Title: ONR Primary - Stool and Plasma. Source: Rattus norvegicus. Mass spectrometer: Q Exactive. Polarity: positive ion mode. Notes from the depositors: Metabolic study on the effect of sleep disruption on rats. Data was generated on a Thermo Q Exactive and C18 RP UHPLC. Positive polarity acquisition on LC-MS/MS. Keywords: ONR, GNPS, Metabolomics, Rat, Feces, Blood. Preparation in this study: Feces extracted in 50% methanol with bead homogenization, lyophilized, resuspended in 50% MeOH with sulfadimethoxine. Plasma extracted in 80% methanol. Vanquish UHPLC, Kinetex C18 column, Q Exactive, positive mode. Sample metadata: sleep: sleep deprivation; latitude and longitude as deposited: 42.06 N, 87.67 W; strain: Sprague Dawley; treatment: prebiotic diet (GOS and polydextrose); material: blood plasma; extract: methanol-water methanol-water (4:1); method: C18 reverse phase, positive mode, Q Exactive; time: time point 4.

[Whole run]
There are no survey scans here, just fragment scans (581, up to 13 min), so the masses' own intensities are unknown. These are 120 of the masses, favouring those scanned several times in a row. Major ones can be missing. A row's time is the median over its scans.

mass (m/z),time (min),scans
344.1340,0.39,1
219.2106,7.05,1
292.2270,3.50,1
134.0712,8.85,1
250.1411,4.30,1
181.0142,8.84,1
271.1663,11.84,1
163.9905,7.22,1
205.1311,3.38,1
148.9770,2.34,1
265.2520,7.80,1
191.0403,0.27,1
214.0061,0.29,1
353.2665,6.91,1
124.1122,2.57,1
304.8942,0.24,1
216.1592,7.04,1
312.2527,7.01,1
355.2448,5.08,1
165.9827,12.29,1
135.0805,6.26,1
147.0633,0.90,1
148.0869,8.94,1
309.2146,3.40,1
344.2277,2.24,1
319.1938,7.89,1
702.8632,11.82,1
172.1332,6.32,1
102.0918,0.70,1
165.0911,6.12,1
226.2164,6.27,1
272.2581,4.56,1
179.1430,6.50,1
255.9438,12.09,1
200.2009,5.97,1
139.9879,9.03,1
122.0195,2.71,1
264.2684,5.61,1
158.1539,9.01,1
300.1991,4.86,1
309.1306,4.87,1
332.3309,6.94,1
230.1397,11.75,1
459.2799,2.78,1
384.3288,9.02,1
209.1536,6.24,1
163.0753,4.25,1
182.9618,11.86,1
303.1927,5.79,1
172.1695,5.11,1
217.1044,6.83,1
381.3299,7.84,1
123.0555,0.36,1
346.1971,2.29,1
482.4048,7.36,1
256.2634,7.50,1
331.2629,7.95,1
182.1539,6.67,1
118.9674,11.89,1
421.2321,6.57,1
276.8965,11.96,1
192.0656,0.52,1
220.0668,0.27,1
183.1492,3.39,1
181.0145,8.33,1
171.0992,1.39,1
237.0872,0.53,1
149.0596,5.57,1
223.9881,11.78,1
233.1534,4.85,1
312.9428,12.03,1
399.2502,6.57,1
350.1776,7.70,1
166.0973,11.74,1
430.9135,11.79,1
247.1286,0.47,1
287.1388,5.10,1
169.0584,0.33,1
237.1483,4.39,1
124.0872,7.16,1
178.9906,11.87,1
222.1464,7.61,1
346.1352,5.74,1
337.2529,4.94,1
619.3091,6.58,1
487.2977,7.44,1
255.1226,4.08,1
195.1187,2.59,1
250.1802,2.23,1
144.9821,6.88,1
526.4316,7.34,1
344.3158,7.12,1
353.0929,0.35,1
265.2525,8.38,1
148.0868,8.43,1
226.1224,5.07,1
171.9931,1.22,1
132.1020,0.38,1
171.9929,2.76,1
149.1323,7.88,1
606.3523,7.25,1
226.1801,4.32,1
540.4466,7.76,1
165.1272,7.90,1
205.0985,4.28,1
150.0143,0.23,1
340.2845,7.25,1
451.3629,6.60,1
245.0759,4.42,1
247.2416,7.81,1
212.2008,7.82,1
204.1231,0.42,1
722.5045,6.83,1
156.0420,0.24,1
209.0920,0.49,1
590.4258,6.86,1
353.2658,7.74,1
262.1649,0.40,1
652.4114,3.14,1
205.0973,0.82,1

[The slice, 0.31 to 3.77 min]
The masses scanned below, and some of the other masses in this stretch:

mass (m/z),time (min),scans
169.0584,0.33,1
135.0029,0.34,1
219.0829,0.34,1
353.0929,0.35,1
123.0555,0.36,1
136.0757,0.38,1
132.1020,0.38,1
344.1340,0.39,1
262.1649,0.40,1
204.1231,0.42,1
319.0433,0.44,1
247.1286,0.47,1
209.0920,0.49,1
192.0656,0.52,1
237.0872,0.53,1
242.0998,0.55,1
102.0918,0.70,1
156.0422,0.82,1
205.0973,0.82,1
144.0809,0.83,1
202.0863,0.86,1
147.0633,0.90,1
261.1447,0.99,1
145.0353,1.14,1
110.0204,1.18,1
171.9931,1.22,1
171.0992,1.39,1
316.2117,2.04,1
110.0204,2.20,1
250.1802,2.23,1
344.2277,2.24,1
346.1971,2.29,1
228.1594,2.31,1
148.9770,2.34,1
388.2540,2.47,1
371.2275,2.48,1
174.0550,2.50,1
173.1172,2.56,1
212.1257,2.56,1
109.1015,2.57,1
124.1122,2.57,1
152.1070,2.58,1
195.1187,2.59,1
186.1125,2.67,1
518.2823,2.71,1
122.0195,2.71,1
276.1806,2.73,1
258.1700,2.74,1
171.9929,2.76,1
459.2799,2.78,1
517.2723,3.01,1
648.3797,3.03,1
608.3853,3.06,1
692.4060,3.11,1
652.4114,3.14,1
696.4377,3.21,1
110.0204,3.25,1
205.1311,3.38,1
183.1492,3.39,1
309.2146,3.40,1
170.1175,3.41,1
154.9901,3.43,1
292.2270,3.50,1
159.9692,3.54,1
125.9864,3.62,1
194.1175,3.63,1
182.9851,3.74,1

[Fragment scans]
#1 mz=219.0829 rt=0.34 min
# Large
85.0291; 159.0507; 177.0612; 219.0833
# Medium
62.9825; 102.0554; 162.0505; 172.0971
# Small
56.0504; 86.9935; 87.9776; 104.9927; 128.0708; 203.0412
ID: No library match. No formula scored well.

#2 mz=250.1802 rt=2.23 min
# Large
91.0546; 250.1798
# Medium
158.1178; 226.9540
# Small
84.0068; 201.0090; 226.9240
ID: Ion C15H24NO2+, likely [M]+ of C15H24NO2; structure open.
Peak assignments:
250.1798 C15H24NO2+ precursor
158.1178 C8H16NO2+ loss of C7H8
91.0546 C7H7+
Structure candidates for C15H24NO2 [M]+, most likely first:
C[N+](C)(CCCCCC(=O)O)Cc1ccccc1 (in silico) (0.16)
none of these (0.84)

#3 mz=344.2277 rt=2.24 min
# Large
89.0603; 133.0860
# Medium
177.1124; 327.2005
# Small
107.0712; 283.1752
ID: Best structure, with high confidence: heptaethylene glycol, OCCOCCOCCOCCOCCOCCOCCO (C14H30O8, [M+NH4]+).
Peak assignments:
177.1124 C8H17O4+ (*CCOCCOCCOCCO)
133.0860 C6H13O3+ (*CCOCCOCCO)
89.0603 C4H9O2+ (*CCOCCO)
Structure candidates for C14H30O8 [M+NH4]+, most likely first:
heptaethylene glycol, OCCOCCOCCOCCOCCOCCOCCO (0.96)
none of these (0.04)

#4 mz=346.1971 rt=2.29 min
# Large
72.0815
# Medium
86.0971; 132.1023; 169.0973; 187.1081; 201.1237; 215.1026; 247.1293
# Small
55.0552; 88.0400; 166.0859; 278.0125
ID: Ion C15H28N3O6+, likely [M+H]+ of C15H27N3O6; structure open.
Peak assignments:
247.1293 C10H19N2O5+ loss of C5H9NO
215.1026 C9H15N2O4+
201.1237 C9H17N2O3+
187.1081 C8H15N2O3+
169.0973 C8H13N2O2+
132.1023 C6H14NO2+
86.0971 C5H12N+
72.0815 C4H10N+
Structure candidates for C15H27N3O6 [M+H]+, most likely first:
Val-Asp-Ile, CCC(C)C(NC(=O)C(CC(=O)O)NC(=O)C(N)C(C)C)C(=O)O (0.09)
Val-Asp-Leu, CC(C)CC(NC(=O)C(CC(=O)O)NC(=O)C(N)C(C)C)C(=O)O (0.07)
none of these (0.84)

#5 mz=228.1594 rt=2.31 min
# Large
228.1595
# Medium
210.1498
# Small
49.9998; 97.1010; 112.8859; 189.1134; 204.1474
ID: Tentative composition C12H22NO3+.
Peak assignments:
228.1595 C12H22NO3+ precursor
210.1498 C12H20NO2+ loss of H2O
97.1010 C7H13+

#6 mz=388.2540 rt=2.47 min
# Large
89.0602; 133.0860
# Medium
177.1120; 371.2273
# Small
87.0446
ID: Best structure, with high confidence: Octaethylene glycol, OCCOCCOCCOCCOCCOCCOCCOCCO (C16H34O9, [M+NH4]+).
Peak assignments:
371.2273 C16H35O9+ loss of NH3
177.1120 C8H17O4+ (*CCOCCOCCOCCO)
133.0860 C6H13O3+ (*CCOCCOCCO)
89.0602 C4H9O2+ (*CCOCCO)
Structure candidates for C16H34O9 [M+NH4]+, most likely first:
Octaethylene glycol, OCCOCCOCCOCCOCCOCCOCCOCCO (0.91)
none of these (0.09)

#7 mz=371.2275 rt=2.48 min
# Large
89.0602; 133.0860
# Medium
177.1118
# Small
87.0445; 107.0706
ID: Appears at about the same time as scan 6, and the two masses fit one molecule, C16H34O9, as [M+NH4]+ there and [M+H]+ here. So this ion is probably C16H35O9+.
Peak assignments:
177.1118 C8H17O4+
133.0860 C6H13O3+
89.0602 C4H9O2+

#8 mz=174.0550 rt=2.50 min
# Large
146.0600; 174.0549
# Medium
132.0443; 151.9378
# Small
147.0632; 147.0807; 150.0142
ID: Composition C10H8NO2+; not identified further. This scan alone may not settle the call.
Peak assignments:
174.0549 C10H8NO2+ precursor
146.0600 C9H8NO+ loss of CO
132.0443 C8H6NO+ loss of C2H2O
Structure candidates, most likely first:
N-Phenylmaleimide, O=C1C=CC(=O)N1c1ccccc1 as [M+H]+ (0.08)
(2-oxo-2,3-dihydro-1H-indol-3-yl)acetic acid, O=C(O)CC1C(O)=Nc2ccccc21 as [M+H-H2O]+ (0.05)
none of these (0.87)

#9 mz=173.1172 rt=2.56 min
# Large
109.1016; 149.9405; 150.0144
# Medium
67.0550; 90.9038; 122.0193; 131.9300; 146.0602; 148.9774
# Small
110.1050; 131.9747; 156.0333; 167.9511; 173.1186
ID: Ion C9H17O3+, likely [M+H]+ of C9H16O3; structure open. Some main peaks are unassigned, so the spectrum may be mixed.

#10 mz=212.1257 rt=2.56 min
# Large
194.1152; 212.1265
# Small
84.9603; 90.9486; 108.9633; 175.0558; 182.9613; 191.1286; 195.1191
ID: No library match. Formula candidates: C9H19NNaO3+, score 0.24. Losses from the precursor: H2O to 194.1152.

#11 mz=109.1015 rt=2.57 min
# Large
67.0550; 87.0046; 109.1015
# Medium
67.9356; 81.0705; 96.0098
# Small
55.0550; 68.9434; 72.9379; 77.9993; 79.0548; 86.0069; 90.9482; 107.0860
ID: Composition C8H13+; not identified further.

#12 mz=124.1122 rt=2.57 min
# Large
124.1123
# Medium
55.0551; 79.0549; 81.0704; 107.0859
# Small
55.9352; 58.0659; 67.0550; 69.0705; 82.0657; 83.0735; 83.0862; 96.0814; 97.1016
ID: Composition C8H14N+; not identified further.
Peak assignments:
124.1123 C8H14N+ precursor
107.0859 C8H11+ loss of NH3
97.1016 C7H13+ loss of HCN
96.0814 C6H10N+ loss of C2H4
83.0862 C6H11+ loss of C2H3N
82.0657 C5H8N+ loss of C3H6
81.0704 C6H9+ loss of C2H5N
79.0549 C6H7+ loss of C2H7N
69.0705 C5H9+ loss of C3H5N
67.0550 C5H7+ loss of C3H7N
58.0659 C3H8N+ loss of C5H6
55.0551 C4H7+ loss of C4H7N

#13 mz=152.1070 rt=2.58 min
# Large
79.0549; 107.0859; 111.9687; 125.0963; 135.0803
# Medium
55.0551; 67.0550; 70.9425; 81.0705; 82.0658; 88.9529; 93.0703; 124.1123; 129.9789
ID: Composition C9H14NO+; not identified further. This ion alone may not settle the call.
Peak assignments:
135.0803 C9H11O+ loss of NH3
125.0963 C8H13O+ loss of HCN
124.1123 C8H14N+ loss of CO
107.0859 C8H11+ loss of CH3NO
93.0703 C7H9+ loss of C2H5NO
82.0658 C5H8N+ loss of C4H6O
81.0705 C6H9+ loss of C3H5NO
79.0549 C6H7+ loss of C3H7NO
67.0550 C5H7+ loss of C4H7NO
55.0551 C4H7+ loss of C5H7NO

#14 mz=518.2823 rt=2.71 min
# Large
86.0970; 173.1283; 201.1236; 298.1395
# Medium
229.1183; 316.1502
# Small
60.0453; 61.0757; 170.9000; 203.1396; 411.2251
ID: Ion C22H40N5O9+, likely [M+H]+ of C22H39N5O9; structure open.
Peak assignments:
411.2251 C19H31N4O6+
316.1502 C13H22N3O6+
298.1395 C13H20N3O5+
229.1183 C10H17N2O4+
203.1396 C9H19N2O3+
201.1236 C9H17N2O3+
173.1283 C8H17N2O2+
86.0970 C5H12N+
61.0757 C2H9N2+
60.0453 C2H6NO+

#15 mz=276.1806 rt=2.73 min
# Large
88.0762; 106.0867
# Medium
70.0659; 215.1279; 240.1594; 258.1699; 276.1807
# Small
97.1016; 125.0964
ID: Ion C13H26NO5+, likely [M+H]+ of C13H25NO5; structure open.
Peak assignments:
276.1807 C13H26NO5+ precursor
258.1699 C13H24NO4+ loss of H2O
240.1594 C13H22NO3+ loss of 2 H2O
215.1279 C11H19O4+ loss of C2H7NO
125.0964 C8H13O+
106.0867 C4H12NO2+
97.1016 C7H13+
88.0762 C4H10NO+
70.0659 C4H8N+
Structure candidates for C13H25NO5 [M+H]+, most likely first:
O=C(O)CCCCCCCC(=O)OCCNCCO (in silico) (0.19)
O=C(O)CCCCCCCC(=O)N(CCO)CCO (in silico) (0.05)
none of these (0.76)

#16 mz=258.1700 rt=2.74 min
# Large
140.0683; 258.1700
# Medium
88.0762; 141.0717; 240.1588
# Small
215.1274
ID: Composition C13H24NO4+; not identified further. This ion alone may not settle the call. Some main peaks are unassigned, so the spectrum may be mixed.

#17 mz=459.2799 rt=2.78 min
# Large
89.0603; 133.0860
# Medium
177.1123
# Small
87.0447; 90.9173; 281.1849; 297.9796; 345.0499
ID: Best structure, with high confidence: decaethylene glycol, OCCOCCOCCOCCOCCOCCOCCOCCOCCOCCO (C20H42O11, [M+H]+).
Peak assignments:
177.1123 C8H17O4+ (*CCOCCOCCOCCO)
133.0860 C6H13O3+ (*CCOCCOCCO)
89.0603 C4H9O2+ (*CCOCCO)
87.0447 C4H7O2+
Structure candidates for C20H42O11 [M+H]+, most likely first:
decaethylene glycol, OCCOCCOCCOCCOCCOCCOCCOCCOCCOCCO (0.91)
none of these (0.09)

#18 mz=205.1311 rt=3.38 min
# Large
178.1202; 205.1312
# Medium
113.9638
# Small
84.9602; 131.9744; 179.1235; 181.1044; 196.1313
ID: Composition C10H18N2NaO+; not identified further. This scan alone may not settle the call.
Peak assignments:
205.1312 C10H18N2NaO+ precursor
178.1202 C9H17NNaO+ loss of HCN

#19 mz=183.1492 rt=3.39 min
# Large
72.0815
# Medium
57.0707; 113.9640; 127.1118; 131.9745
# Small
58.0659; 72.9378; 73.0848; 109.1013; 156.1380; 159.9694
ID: Ion C10H19N2O+, likely [M+H]+ of C10H18N2O; structure open.
Peak assignments:
156.1380 C9H18NO+ loss of HCN
127.1118 C8H15O+ loss of C2H4N2
109.1013 C8H13+ loss of C2H6N2O
72.0815 C4H10N+
57.0707 C4H9+

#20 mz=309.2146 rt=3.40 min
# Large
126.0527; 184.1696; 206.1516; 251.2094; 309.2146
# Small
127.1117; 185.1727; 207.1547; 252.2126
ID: Likely carboxymethyl-dimethyl-[3-(octanoylamino)propyl]azanium, CCCCCCCC(=O)NCCC[N+](C)(C)CC(=O)[O-] (C15H30N2O3, [M+Na]+).
Peak assignments:
309.2146 C15H30N2NaO3+ precursor
251.2094 C13H28N2NaO+ (*[N+](C)(C)CCCNC(=O)CCCCCCC)
206.1516 C11H21NNaO+
184.1696 C11H22NO+ (*CCCNC(=O)CCCCCCC)
127.1117 C8H15O+ (*C(=O)CCCCCCC)
126.0527 C4H9NNaO2+
Structure candidates for C15H30N2O3 [M+Na]+, most likely first:
carboxymethyl-dimethyl-[3-(octanoylamino)propyl]azanium, CCCCCCCC(=O)NCCC[N+](C)(C)CC(=O)[O-] (0.71)
none of these (0.29)

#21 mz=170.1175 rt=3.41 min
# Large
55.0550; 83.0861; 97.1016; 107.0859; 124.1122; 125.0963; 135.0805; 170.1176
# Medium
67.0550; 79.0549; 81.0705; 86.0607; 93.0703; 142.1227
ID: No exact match. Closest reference: Azelaic acid, O=C(O)CCCCCCCC(=O)O ([M+H-H2O]+ 171.1016), shifted by -0.9840 (+HN -O). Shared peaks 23, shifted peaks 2. That gives C9H16NO2+. The scaffold is a hypothesis.
Peak assignments:
170.1176 C9H16NO2+ precursor
135.0805 C9H11O+ loss of H2O + NH3
125.0963 C8H13O+ loss of CH3NO
124.1122 C8H14N+ loss of CH2O2
107.0859 C8H11+ loss of CH5NO2
97.1016 C7H13+ loss of C2H3NO2
93.0703 C7H9+ loss of C2H7NO2
83.0861 C6H11+ loss of C3H5NO2
81.0705 C6H9+ loss of C3H7NO2
79.0549 C6H7+ loss of C3H9NO2
67.0550 C5H7+
55.0550 C4H7+

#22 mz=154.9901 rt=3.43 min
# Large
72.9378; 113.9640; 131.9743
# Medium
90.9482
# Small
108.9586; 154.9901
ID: Reads as inorganic or metal-containing ion.

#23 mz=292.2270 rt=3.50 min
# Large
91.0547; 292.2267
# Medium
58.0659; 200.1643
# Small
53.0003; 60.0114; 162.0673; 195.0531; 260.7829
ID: Ion C18H30NO2+, likely [M]+ of C18H30NO2; structure open. Likely class: Benzene and substituted derivatives.
Peak assignments:
292.2267 C18H30NO2+ precursor
200.1643 C11H22NO2+ loss of C7H8
91.0547 C7H7+
58.0659 C3H8N+
Structure candidates for C18H30NO2 [M]+, most likely first:
C[N+](C)(CCCCCCCCC(=O)O)Cc1ccccc1 (in silico) (0.13)
none of these (0.87)

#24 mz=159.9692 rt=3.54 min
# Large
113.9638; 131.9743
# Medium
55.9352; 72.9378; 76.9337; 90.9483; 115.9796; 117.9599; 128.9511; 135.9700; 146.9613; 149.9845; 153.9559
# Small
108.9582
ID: Reads as inorganic or metal-containing ion.

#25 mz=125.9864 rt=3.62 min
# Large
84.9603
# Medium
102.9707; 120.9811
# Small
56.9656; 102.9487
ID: Reads as inorganic or metal-containing ion.

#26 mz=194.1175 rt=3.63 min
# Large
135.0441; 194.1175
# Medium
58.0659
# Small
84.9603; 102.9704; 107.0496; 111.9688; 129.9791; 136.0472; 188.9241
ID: Composition C11H16NO2+; not identified further. This scan alone may not settle the call.
Peak assignments:
194.1175 C11H16NO2+ precursor
135.0441 C8H7O2+ loss of C3H9N
58.0659 C3H8N+
Structure candidates for C11H16NO2 [M]+, most likely first:
(4-carboxyphenyl)methyl-trimethylazanium, C[N+](C)(C)Cc1ccc(C(=O)O)cc1 (0.47)
(3-carboxyphenyl)methyl-trimethylazanium, C[N+](C)(C)Cc1cccc(C(=O)O)c1 (0.04)
none of these (0.49)

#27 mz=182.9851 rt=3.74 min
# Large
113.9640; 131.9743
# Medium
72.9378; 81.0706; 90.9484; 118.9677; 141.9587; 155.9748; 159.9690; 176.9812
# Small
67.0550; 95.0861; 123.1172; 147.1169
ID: Reads as inorganic or metal-containing ion.

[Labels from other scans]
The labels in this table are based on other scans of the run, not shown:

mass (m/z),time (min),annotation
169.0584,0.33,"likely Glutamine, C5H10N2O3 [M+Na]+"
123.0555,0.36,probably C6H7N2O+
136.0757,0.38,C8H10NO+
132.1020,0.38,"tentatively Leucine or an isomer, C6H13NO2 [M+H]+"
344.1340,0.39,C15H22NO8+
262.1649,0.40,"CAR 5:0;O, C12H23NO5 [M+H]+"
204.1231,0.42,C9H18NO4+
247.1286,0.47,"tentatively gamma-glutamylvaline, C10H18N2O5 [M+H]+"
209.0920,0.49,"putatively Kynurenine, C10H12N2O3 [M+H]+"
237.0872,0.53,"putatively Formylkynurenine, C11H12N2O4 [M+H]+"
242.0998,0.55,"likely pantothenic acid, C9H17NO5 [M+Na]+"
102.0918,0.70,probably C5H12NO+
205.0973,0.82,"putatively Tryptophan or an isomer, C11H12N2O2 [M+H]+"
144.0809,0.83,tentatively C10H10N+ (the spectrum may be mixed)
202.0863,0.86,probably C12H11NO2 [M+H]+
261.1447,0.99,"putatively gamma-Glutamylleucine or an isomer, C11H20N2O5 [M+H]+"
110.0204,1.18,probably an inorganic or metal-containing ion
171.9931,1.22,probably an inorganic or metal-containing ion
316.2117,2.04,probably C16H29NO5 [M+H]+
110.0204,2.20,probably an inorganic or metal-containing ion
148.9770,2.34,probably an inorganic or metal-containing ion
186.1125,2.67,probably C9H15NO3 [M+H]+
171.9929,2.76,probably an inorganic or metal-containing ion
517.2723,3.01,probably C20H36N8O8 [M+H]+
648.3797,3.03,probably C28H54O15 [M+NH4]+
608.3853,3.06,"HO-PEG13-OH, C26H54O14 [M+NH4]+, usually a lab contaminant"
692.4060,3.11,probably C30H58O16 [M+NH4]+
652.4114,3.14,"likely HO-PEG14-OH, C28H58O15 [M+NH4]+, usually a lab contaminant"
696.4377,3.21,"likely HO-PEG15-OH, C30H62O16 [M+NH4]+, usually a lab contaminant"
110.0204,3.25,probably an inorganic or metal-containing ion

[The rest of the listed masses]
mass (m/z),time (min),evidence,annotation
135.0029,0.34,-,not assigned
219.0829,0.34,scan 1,not assigned
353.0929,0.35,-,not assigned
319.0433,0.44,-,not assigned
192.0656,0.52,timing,probably [M+H-NH3]+ of the molecule that gives 209.0920 (putatively Kynurenine)
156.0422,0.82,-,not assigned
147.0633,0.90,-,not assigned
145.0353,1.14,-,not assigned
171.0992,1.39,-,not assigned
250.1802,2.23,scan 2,probably C15H24NO2 [M]+
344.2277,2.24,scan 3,"heptaethylene glycol, C14H30O8 [M+NH4]+, usually a lab contaminant"
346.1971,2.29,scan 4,probably C15H27N3O6 [M+H]+
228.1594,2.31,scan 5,tentatively C12H22NO3+
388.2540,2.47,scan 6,"Octaethylene glycol, C16H34O9 [M+NH4]+, usually a lab contaminant"
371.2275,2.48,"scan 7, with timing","probably [M+H]+ of the molecule that gives 388.2540 (Octaethylene glycol), usually a lab contaminant"
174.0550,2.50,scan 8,probably C10H8NO2+
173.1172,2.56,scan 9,probably C9H16O3 [M+H]+ (the spectrum may be mixed)
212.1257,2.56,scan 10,not assigned
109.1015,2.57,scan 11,probably C8H13+
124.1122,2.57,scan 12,C8H14N+
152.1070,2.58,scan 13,probably C9H14NO+
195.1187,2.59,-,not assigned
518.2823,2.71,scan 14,probably C22H39N5O9 [M+H]+
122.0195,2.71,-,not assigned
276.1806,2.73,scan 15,probably C13H25NO5 [M+H]+
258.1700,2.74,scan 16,probably C13H24NO4+ (the spectrum may be mixed)
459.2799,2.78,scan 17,"decaethylene glycol, C20H42O11 [M+H]+, usually a lab contaminant"
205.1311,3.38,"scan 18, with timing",probably [M+Na]+ of the molecule that gives 183.1492 (C10H18N2O)
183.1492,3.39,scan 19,probably C10H18N2O [M+H]+
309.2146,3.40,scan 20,"likely carboxymethyl-dimethyl-[3-(octanoylamino)propyl]azanium, C15H30N2O3 [M+Na]+, usually a lab contaminant"
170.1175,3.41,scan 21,C9H16NO2+
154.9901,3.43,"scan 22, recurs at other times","probably an inorganic or metal-containing ion (perhaps background, or a peak's tail)"
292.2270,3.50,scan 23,probably C18H30NO2 [M]+
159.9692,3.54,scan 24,probably an inorganic or metal-containing ion
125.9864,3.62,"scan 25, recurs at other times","probably an inorganic or metal-containing ion (perhaps background, or a peak's tail)"
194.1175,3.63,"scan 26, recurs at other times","probably C11H16NO2+ (perhaps background, or a peak's tail)"
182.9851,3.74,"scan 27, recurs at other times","probably an inorganic or metal-containing ion (perhaps background, or a peak's tail)"

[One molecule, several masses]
- At 0.49 min, 2 masses probably come from one molecule, putatively Kynurenine (C10H12N2O3): 209.0920 [M+H]+ and 192.0656 [M+H-NH3]+.
- At 2.47 min, 2 masses probably come from one molecule, Octaethylene glycol (C16H34O9), usually a lab contaminant: 388.2540 [M+NH4]+ and 371.2275 [M+H]+.
- At 3.39 min, 2 masses probably come from one molecule, C10H18N2O: 183.1492 [M+H]+ and 205.1311 [M+Na]+.